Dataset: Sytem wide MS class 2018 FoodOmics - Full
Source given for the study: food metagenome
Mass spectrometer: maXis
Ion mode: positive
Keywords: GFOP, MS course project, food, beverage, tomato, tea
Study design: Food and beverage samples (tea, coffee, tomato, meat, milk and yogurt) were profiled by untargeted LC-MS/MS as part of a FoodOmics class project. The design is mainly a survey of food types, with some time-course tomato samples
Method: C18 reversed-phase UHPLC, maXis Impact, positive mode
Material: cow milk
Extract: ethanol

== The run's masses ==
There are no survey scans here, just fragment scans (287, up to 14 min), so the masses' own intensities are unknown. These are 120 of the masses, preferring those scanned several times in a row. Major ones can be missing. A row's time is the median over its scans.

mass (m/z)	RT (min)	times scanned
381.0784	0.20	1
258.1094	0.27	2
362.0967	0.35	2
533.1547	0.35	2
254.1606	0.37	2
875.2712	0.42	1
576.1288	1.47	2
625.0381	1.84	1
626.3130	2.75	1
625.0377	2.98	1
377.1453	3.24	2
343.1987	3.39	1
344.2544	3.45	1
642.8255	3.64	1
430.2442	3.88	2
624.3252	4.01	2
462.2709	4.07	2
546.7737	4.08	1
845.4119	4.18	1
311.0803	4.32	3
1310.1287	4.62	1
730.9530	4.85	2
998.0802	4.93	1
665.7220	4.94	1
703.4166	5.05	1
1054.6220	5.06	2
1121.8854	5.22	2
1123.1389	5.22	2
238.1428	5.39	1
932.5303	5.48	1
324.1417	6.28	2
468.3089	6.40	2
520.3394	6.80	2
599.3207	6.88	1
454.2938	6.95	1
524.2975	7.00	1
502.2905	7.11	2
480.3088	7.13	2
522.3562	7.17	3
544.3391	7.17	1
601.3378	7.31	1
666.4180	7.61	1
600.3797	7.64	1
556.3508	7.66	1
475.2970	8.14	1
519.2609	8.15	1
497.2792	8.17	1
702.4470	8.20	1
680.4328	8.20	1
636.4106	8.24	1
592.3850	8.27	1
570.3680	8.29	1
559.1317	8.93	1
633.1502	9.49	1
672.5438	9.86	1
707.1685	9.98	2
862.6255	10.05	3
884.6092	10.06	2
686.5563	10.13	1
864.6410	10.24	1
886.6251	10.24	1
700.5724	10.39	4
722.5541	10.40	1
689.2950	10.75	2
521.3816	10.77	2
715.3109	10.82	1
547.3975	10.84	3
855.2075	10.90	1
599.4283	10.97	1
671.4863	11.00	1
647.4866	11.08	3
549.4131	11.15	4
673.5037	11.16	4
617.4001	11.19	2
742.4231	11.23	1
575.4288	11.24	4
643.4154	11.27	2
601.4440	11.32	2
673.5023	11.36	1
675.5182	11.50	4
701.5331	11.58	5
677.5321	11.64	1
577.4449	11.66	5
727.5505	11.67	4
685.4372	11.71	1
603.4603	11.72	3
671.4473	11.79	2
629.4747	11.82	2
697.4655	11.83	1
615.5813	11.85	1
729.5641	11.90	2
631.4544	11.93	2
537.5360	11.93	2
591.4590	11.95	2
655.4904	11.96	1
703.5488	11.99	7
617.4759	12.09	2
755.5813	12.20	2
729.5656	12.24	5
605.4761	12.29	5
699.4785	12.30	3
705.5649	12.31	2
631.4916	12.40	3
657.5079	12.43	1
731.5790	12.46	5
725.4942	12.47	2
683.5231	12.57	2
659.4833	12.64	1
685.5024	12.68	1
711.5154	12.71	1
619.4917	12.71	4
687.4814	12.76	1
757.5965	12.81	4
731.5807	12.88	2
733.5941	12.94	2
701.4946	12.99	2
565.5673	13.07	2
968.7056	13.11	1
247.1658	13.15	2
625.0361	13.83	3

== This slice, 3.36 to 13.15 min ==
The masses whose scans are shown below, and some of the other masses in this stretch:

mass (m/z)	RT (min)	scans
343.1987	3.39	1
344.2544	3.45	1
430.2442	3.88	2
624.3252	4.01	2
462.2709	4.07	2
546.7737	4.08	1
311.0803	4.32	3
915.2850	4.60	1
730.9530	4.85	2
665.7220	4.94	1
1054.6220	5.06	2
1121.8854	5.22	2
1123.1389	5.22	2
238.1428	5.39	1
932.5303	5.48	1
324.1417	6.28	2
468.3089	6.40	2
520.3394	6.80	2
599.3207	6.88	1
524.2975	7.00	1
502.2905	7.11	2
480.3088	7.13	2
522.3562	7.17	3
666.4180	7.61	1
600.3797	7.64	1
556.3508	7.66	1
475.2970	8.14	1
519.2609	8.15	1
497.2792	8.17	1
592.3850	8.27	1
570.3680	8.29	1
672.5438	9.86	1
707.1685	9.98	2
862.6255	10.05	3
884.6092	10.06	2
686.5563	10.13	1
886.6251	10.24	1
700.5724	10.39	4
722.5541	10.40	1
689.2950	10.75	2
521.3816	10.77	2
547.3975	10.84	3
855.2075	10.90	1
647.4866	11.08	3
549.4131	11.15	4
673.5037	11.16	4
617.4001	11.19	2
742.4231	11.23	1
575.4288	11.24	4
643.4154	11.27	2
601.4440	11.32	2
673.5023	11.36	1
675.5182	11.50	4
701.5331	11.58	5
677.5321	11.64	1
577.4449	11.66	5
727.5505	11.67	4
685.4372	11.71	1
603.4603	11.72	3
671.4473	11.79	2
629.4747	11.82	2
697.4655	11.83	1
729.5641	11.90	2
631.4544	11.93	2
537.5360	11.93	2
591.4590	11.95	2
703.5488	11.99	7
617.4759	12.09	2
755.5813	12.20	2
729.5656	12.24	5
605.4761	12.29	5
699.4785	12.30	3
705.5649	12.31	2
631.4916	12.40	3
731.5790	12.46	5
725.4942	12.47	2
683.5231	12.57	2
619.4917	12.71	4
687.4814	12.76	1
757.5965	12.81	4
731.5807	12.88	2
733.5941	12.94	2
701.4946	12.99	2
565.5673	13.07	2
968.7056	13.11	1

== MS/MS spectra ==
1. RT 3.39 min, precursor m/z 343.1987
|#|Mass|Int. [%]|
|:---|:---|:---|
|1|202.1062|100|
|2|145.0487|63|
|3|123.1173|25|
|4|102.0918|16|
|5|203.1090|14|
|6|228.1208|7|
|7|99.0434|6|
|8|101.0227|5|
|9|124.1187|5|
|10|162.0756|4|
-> Fragments with one fitting formula: 123.1173 C9H15+, 102.0918 C5H12NO+, 101.0227 C4H5O3+.

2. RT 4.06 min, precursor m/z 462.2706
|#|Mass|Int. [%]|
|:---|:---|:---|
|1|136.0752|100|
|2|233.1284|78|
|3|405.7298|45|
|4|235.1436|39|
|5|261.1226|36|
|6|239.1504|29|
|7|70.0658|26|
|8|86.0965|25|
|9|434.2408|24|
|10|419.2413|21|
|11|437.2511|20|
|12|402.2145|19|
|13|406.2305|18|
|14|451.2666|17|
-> Fragments with one fitting formula: 86.0965 C5H12N+.

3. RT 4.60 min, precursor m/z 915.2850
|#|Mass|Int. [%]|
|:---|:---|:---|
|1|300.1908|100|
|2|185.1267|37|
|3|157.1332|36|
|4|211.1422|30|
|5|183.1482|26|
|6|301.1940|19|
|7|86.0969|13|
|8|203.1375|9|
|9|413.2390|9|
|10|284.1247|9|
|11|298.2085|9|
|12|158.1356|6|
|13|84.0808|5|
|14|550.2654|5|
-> Fragments with one fitting formula: 157.1332 C8H17N2O+, 86.0969 C5H12N+, 84.0808 C5H10N+.

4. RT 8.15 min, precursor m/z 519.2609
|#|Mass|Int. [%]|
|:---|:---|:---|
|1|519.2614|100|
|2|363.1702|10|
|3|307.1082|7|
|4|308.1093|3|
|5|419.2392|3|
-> Likely formula C24H40N4O5S ([M+Na]+, ion C24H40N4NaO5S+). Another ion of the same compound would help confirm this. Confidence 0.73.
Fragment ions: 307.1082 C13H20N2NaO3S+; 519.2614 C24H40N4NaO5S+ precursor

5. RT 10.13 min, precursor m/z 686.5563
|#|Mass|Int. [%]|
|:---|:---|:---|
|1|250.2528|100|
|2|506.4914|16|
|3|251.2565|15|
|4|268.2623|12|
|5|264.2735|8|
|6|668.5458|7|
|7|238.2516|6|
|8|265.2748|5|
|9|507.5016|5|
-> A weak lead: HexCer 33:1;O2, C39H75NO8, [M+H]+. Confidence 0.56.
Fragment ions: 238.2516 C16H32N+; 250.2528 C17H32N+; 268.2623 C17H34NO+; 506.4914 C33H64NO2+ (C6H12O6 lost); 668.5458 C39H74NO7+ (H2O lost)

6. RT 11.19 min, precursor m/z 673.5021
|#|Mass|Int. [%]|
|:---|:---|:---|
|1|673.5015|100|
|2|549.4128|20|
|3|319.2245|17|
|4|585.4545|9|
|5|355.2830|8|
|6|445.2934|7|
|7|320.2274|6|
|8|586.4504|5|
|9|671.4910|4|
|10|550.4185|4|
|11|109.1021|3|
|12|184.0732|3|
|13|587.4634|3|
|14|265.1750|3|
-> Tentative composition C39H70NaO7+.
Fragment ions: 355.2830 C21H39O4+; 445.2934 C25H42NaO5+; 673.5015 C39H70NaO7+ precursor

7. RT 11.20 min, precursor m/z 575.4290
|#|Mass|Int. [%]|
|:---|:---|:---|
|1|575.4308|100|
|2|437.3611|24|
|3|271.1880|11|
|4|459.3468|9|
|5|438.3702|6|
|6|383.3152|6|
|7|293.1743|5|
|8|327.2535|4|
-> No confident match or formula.

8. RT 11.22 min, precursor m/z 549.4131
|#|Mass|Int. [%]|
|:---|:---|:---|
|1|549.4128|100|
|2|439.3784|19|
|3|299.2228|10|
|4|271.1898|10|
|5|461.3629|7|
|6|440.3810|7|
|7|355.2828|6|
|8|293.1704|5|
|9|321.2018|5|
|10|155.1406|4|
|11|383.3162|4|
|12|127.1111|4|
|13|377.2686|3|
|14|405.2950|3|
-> Tentative composition C31H58NaO6+.
Fragment ions: 127.1111 C8H15O+; 271.1898 C15H27O4+; 293.1704 C15H26NaO4+; 321.2018 C17H30NaO4+; 383.3162 C23H43O4+ (C8H15NaO2 lost); 405.2950 C23H42NaO4+ (C8H16O2 lost); 439.3784 C27H51O4+ (C4H7NaO2 lost); 461.3629 C29H49O4+; 549.4128 C31H58NaO6+ precursor

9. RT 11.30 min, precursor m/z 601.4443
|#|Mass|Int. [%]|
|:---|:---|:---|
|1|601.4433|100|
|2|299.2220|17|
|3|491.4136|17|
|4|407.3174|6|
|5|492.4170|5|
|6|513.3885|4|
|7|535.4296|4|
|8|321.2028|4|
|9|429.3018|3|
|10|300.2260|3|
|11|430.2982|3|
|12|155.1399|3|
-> Ion formula C35H62NaO6+; adduct and structure open. A better scan would help confirm this.

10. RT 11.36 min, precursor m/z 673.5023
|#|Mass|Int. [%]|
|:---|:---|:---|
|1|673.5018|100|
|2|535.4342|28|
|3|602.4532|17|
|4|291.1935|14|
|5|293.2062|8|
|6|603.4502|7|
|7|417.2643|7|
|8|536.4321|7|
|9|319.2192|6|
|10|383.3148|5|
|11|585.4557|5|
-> Tentative composition C39H70NaO7+.
Fragment ions: 383.3148 C23H43O4+; 673.5018 C39H70NaO7+ precursor

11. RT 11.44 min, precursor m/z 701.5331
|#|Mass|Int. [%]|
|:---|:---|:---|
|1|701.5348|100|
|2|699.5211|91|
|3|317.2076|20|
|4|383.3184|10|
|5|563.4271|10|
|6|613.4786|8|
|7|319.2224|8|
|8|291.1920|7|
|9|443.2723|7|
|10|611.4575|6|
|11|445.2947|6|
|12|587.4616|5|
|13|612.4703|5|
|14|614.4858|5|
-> Tentative composition C41H74NaO7+. A better scan would help confirm this.

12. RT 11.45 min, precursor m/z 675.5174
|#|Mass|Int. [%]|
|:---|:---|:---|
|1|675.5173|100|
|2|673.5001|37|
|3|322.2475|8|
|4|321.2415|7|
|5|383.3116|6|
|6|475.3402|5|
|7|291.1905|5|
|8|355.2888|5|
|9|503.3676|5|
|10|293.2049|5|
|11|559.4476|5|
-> Tentative composition C39H72NaO7+. A better scan would help confirm this.

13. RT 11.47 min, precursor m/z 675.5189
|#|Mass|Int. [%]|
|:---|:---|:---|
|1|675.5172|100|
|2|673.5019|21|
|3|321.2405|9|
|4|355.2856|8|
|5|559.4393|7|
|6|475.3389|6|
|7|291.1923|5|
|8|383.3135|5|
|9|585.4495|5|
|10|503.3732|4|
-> Tentative composition C39H72NaO7+. A better scan would help confirm this.

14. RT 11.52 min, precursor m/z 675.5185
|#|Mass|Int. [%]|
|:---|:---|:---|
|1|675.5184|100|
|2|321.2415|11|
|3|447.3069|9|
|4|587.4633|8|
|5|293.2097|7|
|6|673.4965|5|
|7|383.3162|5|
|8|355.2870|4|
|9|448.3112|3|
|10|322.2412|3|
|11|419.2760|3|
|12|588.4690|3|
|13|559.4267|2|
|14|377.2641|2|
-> Tentative composition C39H72NaO7+.
Fragment ions: 293.2097 C18H29O3+; 321.2415 C20H33O3+; 377.2641 C21H38NaO4+; 383.3162 C23H43O4+; 419.2760 C23H40NaO5+; 447.3069 C25H44NaO5+; 675.5184 C39H72NaO7+ precursor

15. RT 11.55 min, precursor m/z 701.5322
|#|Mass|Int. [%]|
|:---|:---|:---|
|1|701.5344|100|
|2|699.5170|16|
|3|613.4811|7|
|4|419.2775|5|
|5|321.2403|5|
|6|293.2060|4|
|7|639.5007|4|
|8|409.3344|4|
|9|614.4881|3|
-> Tentative composition C41H74NaO7+. A better scan would help confirm this.

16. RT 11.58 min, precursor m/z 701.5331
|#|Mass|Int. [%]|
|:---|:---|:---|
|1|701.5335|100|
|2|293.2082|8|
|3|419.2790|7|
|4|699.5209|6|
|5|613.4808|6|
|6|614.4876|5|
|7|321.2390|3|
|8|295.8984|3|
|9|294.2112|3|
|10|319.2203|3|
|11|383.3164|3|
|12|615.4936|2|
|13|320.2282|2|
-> Tentative composition C41H74NaO7+.
Fragment ions: 293.2082 C16H30NaO3+; 321.2390 C18H34NaO3+; 383.3164 C23H43O4+; 419.2790 C25H39O5+; 701.5335 C41H74NaO7+ precursor

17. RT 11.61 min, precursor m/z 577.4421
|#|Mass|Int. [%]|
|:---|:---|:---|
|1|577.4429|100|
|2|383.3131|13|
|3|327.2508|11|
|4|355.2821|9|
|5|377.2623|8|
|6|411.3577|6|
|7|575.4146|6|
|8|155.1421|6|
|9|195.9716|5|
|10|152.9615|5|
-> Tentative composition C33H62NaO6+.
Fragment ions: 155.1421 C10H19O+; 411.3577 C27H48NaO+ (C6H14O5 lost); 577.4429 C33H62NaO6+ precursor

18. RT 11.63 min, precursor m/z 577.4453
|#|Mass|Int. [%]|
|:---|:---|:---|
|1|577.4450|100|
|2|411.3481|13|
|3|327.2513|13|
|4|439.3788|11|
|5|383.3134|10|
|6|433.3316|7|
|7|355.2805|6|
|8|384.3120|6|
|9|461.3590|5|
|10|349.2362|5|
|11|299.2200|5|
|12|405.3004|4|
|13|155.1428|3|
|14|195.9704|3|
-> Ion formula C33H62NaO6+; adduct and structure open. Confidence 0.98. Likely class: Glycerolipids.
Fragment ions: 155.1428 C10H19O+; 355.2805 C19H40NaO4+; 439.3788 C27H51O4+ (C6H11NaO2 lost); 461.3590 C27H50NaO4+ (C6H12O2 lost); 577.4450 C33H62NaO6+ precursor

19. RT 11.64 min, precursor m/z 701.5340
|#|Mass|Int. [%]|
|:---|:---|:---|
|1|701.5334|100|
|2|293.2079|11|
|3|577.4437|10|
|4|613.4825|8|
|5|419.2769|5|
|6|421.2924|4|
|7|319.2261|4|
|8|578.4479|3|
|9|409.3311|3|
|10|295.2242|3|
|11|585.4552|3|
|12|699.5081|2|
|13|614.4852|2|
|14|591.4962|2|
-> Tentative composition C41H74NaO7+.
Fragment ions: 293.2079 C16H30NaO3+; 295.2242 C16H32NaO3+; 319.2261 C20H31O3+; 409.3311 C25H45O4+; 613.4825 C39H65O5+; 701.5334 C41H74NaO7+ precursor

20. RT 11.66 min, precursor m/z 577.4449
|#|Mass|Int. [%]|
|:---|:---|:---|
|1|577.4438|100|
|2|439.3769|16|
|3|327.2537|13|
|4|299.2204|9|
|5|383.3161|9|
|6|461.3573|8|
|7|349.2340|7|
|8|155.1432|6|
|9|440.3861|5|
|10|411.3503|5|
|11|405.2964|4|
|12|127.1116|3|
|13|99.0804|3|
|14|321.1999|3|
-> Tentative composition C33H62NaO6+.
Fragment ions: 99.0804 C6H11O+; 127.1116 C8H15O+; 155.1432 C10H19O+; 299.2204 C17H31O4+; 327.2537 C19H35O4+; 349.2340 C19H34NaO4+; 383.3161 C23H43O4+ (C10H19NaO2 lost); 405.2964 C23H42NaO4+ (C10H20O2 lost); 461.3573 C27H50NaO4+ (C6H12O2 lost); 577.4438 C33H62NaO6+ precursor

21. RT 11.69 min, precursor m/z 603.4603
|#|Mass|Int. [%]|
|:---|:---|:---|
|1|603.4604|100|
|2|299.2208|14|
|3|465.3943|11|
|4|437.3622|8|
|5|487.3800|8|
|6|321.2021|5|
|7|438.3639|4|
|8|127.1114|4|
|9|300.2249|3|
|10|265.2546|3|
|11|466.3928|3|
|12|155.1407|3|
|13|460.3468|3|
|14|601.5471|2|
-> Tentative composition C35H64NaO6+.
Fragment ions: 127.1114 C8H15O+; 299.2208 C17H31O4+; 321.2021 C17H30NaO4+; 437.3622 C27H49O4+ (C8H15NaO2 lost); 465.3943 C29H53O4+ (C6H11NaO2 lost); 603.4604 C35H64NaO6+ precursor

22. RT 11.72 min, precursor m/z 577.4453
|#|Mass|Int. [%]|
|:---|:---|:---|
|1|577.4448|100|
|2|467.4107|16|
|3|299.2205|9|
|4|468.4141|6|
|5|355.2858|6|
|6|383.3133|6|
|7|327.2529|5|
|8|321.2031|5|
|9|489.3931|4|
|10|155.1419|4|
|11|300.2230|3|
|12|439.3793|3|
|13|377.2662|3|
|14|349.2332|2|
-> Tentative composition C33H62NaO6+.
Fragment ions: 155.1419 C10H19O+; 299.2205 C17H31O4+; 321.2031 C17H30NaO4+; 327.2529 C19H35O4+; 349.2332 C19H34NaO4+; 377.2662 C21H38NaO4+; 439.3793 C27H51O4+ (C6H11NaO2 lost); 467.4107 C29H55O4+ (C4H7NaO2 lost); 489.3931 C31H53O4+; 577.4448 C33H62NaO6+ precursor

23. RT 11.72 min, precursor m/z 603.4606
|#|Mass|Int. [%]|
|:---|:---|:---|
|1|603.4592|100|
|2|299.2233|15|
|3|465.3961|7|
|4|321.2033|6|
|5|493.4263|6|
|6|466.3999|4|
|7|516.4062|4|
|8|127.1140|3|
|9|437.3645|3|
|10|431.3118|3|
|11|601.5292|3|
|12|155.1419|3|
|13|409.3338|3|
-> Ion formula C35H64NaO6+; adduct and structure open. A better scan would help confirm this.

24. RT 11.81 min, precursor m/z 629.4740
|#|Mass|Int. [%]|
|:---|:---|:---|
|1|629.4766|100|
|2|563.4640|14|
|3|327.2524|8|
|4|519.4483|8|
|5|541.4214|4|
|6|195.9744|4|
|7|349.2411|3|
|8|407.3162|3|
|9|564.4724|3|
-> Tentative composition C37H66NaO6+.
Fragment ions: 327.2524 C19H35O4+; 407.3162 C25H43O4+; 629.4766 C37H66NaO6+ precursor

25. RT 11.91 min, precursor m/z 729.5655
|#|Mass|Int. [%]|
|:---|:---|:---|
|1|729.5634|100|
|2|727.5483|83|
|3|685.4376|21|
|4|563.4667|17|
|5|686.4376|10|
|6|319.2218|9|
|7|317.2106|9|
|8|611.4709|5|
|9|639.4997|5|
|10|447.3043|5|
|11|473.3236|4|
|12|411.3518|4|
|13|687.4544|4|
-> Tentative composition C43H78NaO7+. A better scan would help confirm this.

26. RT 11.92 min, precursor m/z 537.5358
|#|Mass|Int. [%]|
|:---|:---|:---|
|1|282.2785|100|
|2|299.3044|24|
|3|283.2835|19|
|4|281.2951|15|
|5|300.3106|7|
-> Tentatively N-[2-(hexadecanoylamino)ethyl]hexadecanamide, CCCCCCCCCCCCCCCC(=O)NCCNC(=O)CCCCCCCCCCCCCCC or a related isomer (C34H68N2O2, [M+H]+). Confidence 0.68. Likely class: Fatty Acyls.
Fragment ions: 281.2951 C18H37N2+; 282.2785 C18H36NO+; 299.3044 C18H39N2O+

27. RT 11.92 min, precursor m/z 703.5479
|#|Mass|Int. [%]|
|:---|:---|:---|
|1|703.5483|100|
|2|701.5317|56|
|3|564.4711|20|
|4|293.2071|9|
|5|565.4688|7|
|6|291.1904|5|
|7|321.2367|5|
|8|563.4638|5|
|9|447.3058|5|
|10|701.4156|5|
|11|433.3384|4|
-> Candidate ion formulas, none certain: C38H75N2O9+, score 0.20.

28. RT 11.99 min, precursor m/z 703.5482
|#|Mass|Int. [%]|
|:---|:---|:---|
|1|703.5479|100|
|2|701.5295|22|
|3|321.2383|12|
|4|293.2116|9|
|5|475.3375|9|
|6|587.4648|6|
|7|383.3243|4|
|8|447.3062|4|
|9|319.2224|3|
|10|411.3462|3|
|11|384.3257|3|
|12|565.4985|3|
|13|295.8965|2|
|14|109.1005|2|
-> Candidate ion formulas, none certain: C38H75N2O9+, score 0.31. Fragments with one fitting formula: 109.1005 C8H13+.

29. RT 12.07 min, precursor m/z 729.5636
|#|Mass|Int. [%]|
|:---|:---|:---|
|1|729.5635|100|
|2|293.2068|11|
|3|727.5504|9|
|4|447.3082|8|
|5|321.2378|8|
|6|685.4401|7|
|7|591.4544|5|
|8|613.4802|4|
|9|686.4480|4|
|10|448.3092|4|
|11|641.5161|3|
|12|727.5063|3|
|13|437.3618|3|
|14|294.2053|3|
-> Tentative composition C43H78NaO7+. A better scan would help confirm this.

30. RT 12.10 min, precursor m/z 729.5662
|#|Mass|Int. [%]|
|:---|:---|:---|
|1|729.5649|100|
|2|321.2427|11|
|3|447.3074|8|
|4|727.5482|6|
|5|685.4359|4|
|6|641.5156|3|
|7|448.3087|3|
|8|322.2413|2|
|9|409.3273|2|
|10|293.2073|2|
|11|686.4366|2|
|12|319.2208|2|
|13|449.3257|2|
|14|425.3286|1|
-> Tentative composition C43H78NaO7+.
Fragment ions: 293.2073 C16H30NaO3+; 321.2427 C20H33O3+; 409.3273 C23H46NaO4+; 449.3257 C27H45O5+; 641.5156 C41H69O5+; 729.5649 C43H78NaO7+ precursor

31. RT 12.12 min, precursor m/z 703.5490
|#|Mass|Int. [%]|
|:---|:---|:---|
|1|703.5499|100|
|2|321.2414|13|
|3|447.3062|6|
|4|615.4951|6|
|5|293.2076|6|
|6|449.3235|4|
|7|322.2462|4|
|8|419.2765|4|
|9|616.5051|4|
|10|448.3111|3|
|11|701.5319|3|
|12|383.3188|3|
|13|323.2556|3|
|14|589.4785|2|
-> Tentative composition C41H76NaO7+.
Fragment ions: 293.2076 C16H30NaO3+; 321.2414 C20H33O3+; 419.2765 C23H40NaO5+; 447.3062 C25H44NaO5+; 703.5499 C41H76NaO7+ precursor

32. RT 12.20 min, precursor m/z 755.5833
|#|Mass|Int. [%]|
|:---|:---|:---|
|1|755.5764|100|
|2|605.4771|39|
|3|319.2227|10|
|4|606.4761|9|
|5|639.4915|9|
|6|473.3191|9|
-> Tentative composition C45H80NaO7+.
Fragment ions: 319.2227 C18H32NaO3+; 605.4771 C37H65O6+ (C8H15NaO lost); 639.4915 C39H68NaO5+ (C6H12O2 lost); 755.5764 C45H80NaO7+ precursor

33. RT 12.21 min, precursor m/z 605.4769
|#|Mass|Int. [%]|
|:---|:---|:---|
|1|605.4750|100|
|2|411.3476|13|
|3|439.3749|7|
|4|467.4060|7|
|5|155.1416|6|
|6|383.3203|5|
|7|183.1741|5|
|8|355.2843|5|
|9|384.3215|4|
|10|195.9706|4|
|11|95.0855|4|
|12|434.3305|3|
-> Likely formula C35H66O6 ([M+Na]+, ion C35H66NaO6+). Confidence 0.79.
Fragment ions: 95.0855 C7H11+; 183.1741 C12H23O+; 355.2843 C21H39O4+; 411.3476 C25H47O4+ (C10H19NaO2 lost); 605.4750 C35H66NaO6+ precursor

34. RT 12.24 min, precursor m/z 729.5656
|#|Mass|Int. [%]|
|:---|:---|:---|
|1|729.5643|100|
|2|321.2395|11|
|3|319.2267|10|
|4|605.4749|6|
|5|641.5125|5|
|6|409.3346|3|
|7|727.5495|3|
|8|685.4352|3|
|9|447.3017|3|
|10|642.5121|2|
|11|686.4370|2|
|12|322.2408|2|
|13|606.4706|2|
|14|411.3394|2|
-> Tentative composition C43H78NaO7+.
Fragment ions: 319.2267 C20H31O3+; 321.2395 C18H34NaO3+; 729.5643 C43H78NaO7+ precursor

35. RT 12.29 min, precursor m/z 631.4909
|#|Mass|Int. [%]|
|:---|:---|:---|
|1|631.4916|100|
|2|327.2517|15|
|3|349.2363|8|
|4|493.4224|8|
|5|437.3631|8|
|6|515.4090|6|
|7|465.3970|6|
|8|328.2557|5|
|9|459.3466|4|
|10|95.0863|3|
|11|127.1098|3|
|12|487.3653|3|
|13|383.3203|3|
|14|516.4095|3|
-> Ion formula C37H68NaO6+; adduct and structure open. A better scan would help confirm this.

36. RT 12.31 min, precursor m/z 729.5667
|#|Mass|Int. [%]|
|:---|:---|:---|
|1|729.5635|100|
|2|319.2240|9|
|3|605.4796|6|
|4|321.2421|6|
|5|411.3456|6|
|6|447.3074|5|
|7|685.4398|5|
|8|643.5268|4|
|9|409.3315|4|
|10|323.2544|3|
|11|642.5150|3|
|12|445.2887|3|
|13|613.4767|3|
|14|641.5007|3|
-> Tentative composition C43H78NaO7+.
Fragment ions: 319.2240 C18H32NaO3+; 321.2421 C20H33O3+; 323.2544 C18H36NaO3+; 409.3315 C25H45O4+; 411.3456 C25H47O4+; 613.4767 C37H66NaO5+ (C6H12O2 lost); 642.5150 C39H71NaO5+•; 729.5635 C43H78NaO7+ precursor

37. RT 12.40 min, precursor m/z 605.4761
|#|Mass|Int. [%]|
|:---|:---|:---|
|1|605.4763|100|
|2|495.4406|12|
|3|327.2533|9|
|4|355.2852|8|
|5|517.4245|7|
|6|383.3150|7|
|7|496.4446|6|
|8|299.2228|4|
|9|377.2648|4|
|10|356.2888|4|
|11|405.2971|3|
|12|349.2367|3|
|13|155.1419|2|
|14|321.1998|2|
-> Tentative composition C35H66NaO6+.
Fragment ions: 155.1419 C10H19O+; 327.2533 C19H35O4+; 355.2852 C21H39O4+; 377.2648 C21H38NaO4+; 383.3150 C23H43O4+; 405.2971 C23H42NaO4+; 495.4406 C31H59O4+ (C4H7NaO2 lost); 517.4245 C33H57O4+; 605.4763 C35H66NaO6+ precursor

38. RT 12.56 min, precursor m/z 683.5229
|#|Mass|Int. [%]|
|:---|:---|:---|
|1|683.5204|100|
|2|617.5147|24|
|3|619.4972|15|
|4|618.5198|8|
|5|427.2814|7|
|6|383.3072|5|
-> Tentative composition C41H72NaO6+.
Fragment ions: 427.2814 C25H40NaO4+; 617.5147 C39H69O5+ (C2H3NaO lost); 683.5204 C41H72NaO6+ precursor

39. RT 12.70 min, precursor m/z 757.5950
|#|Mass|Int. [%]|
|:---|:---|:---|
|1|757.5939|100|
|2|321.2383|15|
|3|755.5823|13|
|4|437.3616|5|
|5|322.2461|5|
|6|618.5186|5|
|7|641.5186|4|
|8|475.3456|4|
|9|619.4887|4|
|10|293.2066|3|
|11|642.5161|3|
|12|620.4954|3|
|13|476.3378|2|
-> Tentative composition C45H82NaO7+.
Fragment ions: 293.2066 C16H30NaO3+; 321.2383 C18H34NaO3+; 437.3616 C27H49O4+; 642.5161 C39H71NaO5+•; 757.5939 C45H82NaO7+ precursor

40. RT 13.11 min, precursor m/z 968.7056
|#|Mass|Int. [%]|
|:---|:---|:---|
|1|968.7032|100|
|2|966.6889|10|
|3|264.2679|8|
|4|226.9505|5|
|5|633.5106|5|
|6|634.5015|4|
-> Tentative composition C54H98NO13+.

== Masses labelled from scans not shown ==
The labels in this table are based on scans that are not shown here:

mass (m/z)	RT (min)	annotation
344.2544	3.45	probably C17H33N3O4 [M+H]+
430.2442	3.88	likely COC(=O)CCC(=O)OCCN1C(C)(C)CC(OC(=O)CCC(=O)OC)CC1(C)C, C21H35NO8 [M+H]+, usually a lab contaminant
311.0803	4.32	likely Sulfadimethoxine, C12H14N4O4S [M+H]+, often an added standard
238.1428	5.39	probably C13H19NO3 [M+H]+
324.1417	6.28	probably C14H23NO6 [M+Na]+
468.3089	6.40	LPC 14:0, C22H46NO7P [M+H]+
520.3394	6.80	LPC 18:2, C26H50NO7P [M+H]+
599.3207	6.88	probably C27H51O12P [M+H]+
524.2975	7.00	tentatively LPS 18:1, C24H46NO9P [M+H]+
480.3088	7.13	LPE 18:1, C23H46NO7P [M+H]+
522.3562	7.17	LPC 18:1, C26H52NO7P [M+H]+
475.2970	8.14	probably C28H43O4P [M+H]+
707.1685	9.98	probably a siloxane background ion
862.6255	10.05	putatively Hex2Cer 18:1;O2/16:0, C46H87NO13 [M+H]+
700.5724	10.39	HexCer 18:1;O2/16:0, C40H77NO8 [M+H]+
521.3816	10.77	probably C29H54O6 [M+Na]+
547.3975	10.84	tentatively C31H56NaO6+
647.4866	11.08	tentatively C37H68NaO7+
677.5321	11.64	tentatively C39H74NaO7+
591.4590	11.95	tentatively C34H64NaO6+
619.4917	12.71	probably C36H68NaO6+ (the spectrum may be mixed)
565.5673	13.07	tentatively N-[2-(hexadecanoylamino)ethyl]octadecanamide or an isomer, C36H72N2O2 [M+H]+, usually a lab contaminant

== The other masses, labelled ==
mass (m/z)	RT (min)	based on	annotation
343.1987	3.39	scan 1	no label
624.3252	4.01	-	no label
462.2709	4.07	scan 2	no label
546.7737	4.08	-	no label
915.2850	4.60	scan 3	no label
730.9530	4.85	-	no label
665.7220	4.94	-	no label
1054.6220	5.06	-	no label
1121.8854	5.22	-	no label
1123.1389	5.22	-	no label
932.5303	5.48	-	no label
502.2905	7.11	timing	probably [M+Na]+ of the molecule that gives 480.3088 (LPE 18:1)
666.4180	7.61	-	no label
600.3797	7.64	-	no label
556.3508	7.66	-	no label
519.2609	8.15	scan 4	probably C24H40N4O5S [M+Na]+
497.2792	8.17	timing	probably [M+H]+ of the molecule that gives 519.2609 (C24H40N4O5S)
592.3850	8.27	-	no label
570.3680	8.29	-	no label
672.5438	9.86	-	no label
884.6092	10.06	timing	probably [M+Na]+ of the molecule that gives 862.6255 (putatively Hex2Cer 18:1;O2/16:0)
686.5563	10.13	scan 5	tentatively HexCer 33:1;O2, C39H75NO8 [M+H]+
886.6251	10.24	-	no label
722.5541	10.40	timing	probably [M+Na]+ of the molecule that gives 700.5724 (HexCer 18:1;O2/16:0)
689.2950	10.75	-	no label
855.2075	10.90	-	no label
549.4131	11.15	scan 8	tentatively C31H58NaO6+
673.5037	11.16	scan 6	tentatively C39H70NaO7+
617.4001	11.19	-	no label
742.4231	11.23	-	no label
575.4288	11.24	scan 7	no label
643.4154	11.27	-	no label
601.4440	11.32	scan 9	probably C35H62NaO6+
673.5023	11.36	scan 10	tentatively C39H70NaO7+
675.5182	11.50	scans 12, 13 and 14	tentatively C39H72NaO7+
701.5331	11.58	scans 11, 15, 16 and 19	tentatively C41H74NaO7+
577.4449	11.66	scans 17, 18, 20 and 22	tentatively C33H62NaO6+
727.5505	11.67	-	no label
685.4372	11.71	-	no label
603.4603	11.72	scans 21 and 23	tentatively C35H64NaO6+
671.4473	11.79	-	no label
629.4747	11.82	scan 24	tentatively C37H66NaO6+
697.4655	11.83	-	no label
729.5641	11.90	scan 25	tentatively C43H78NaO7+
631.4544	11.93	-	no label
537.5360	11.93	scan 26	tentatively N-[2-(hexadecanoylamino)ethyl]hexadecanamide or an isomer, C34H68N2O2 [M+H]+, usually a lab contaminant
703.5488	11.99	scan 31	tentatively C41H76NaO7+
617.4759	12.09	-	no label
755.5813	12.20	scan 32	tentatively C45H80NaO7+
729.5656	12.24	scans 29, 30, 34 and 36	tentatively C43H78NaO7+
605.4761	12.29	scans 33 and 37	probably C35H66O6 [M+Na]+
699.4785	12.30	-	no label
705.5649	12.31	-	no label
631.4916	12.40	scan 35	probably C37H68NaO6+
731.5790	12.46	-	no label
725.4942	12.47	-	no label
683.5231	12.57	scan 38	tentatively C41H72NaO6+
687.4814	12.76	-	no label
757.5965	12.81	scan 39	tentatively C45H82NaO7+
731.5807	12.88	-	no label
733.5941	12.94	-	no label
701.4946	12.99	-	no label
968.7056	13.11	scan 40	tentatively C54H98NO13+

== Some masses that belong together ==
- At 7.13 min, 2 masses probably come from one molecule, LPE 18:1 (C23H46NO7P): 480.3088 [M+H]+ and 502.2905 [M+Na]+.
- At 8.15 min, 2 masses probably come from one molecule, C24H40N4O5S: 519.2609 [M+Na]+ and 497.2792 [M+H]+.
- At 10.05 min, 2 masses probably come from one molecule, putatively Hex2Cer 18:1;O2/16:0 (C46H87NO13): 862.6255 [M+H]+ and 884.6092 [M+Na]+.
- At 10.39 min, 2 masses probably come from one molecule, HexCer 18:1;O2/16:0 (C40H77NO8): 700.5724 [M+H]+ and 722.5541 [M+Na]+.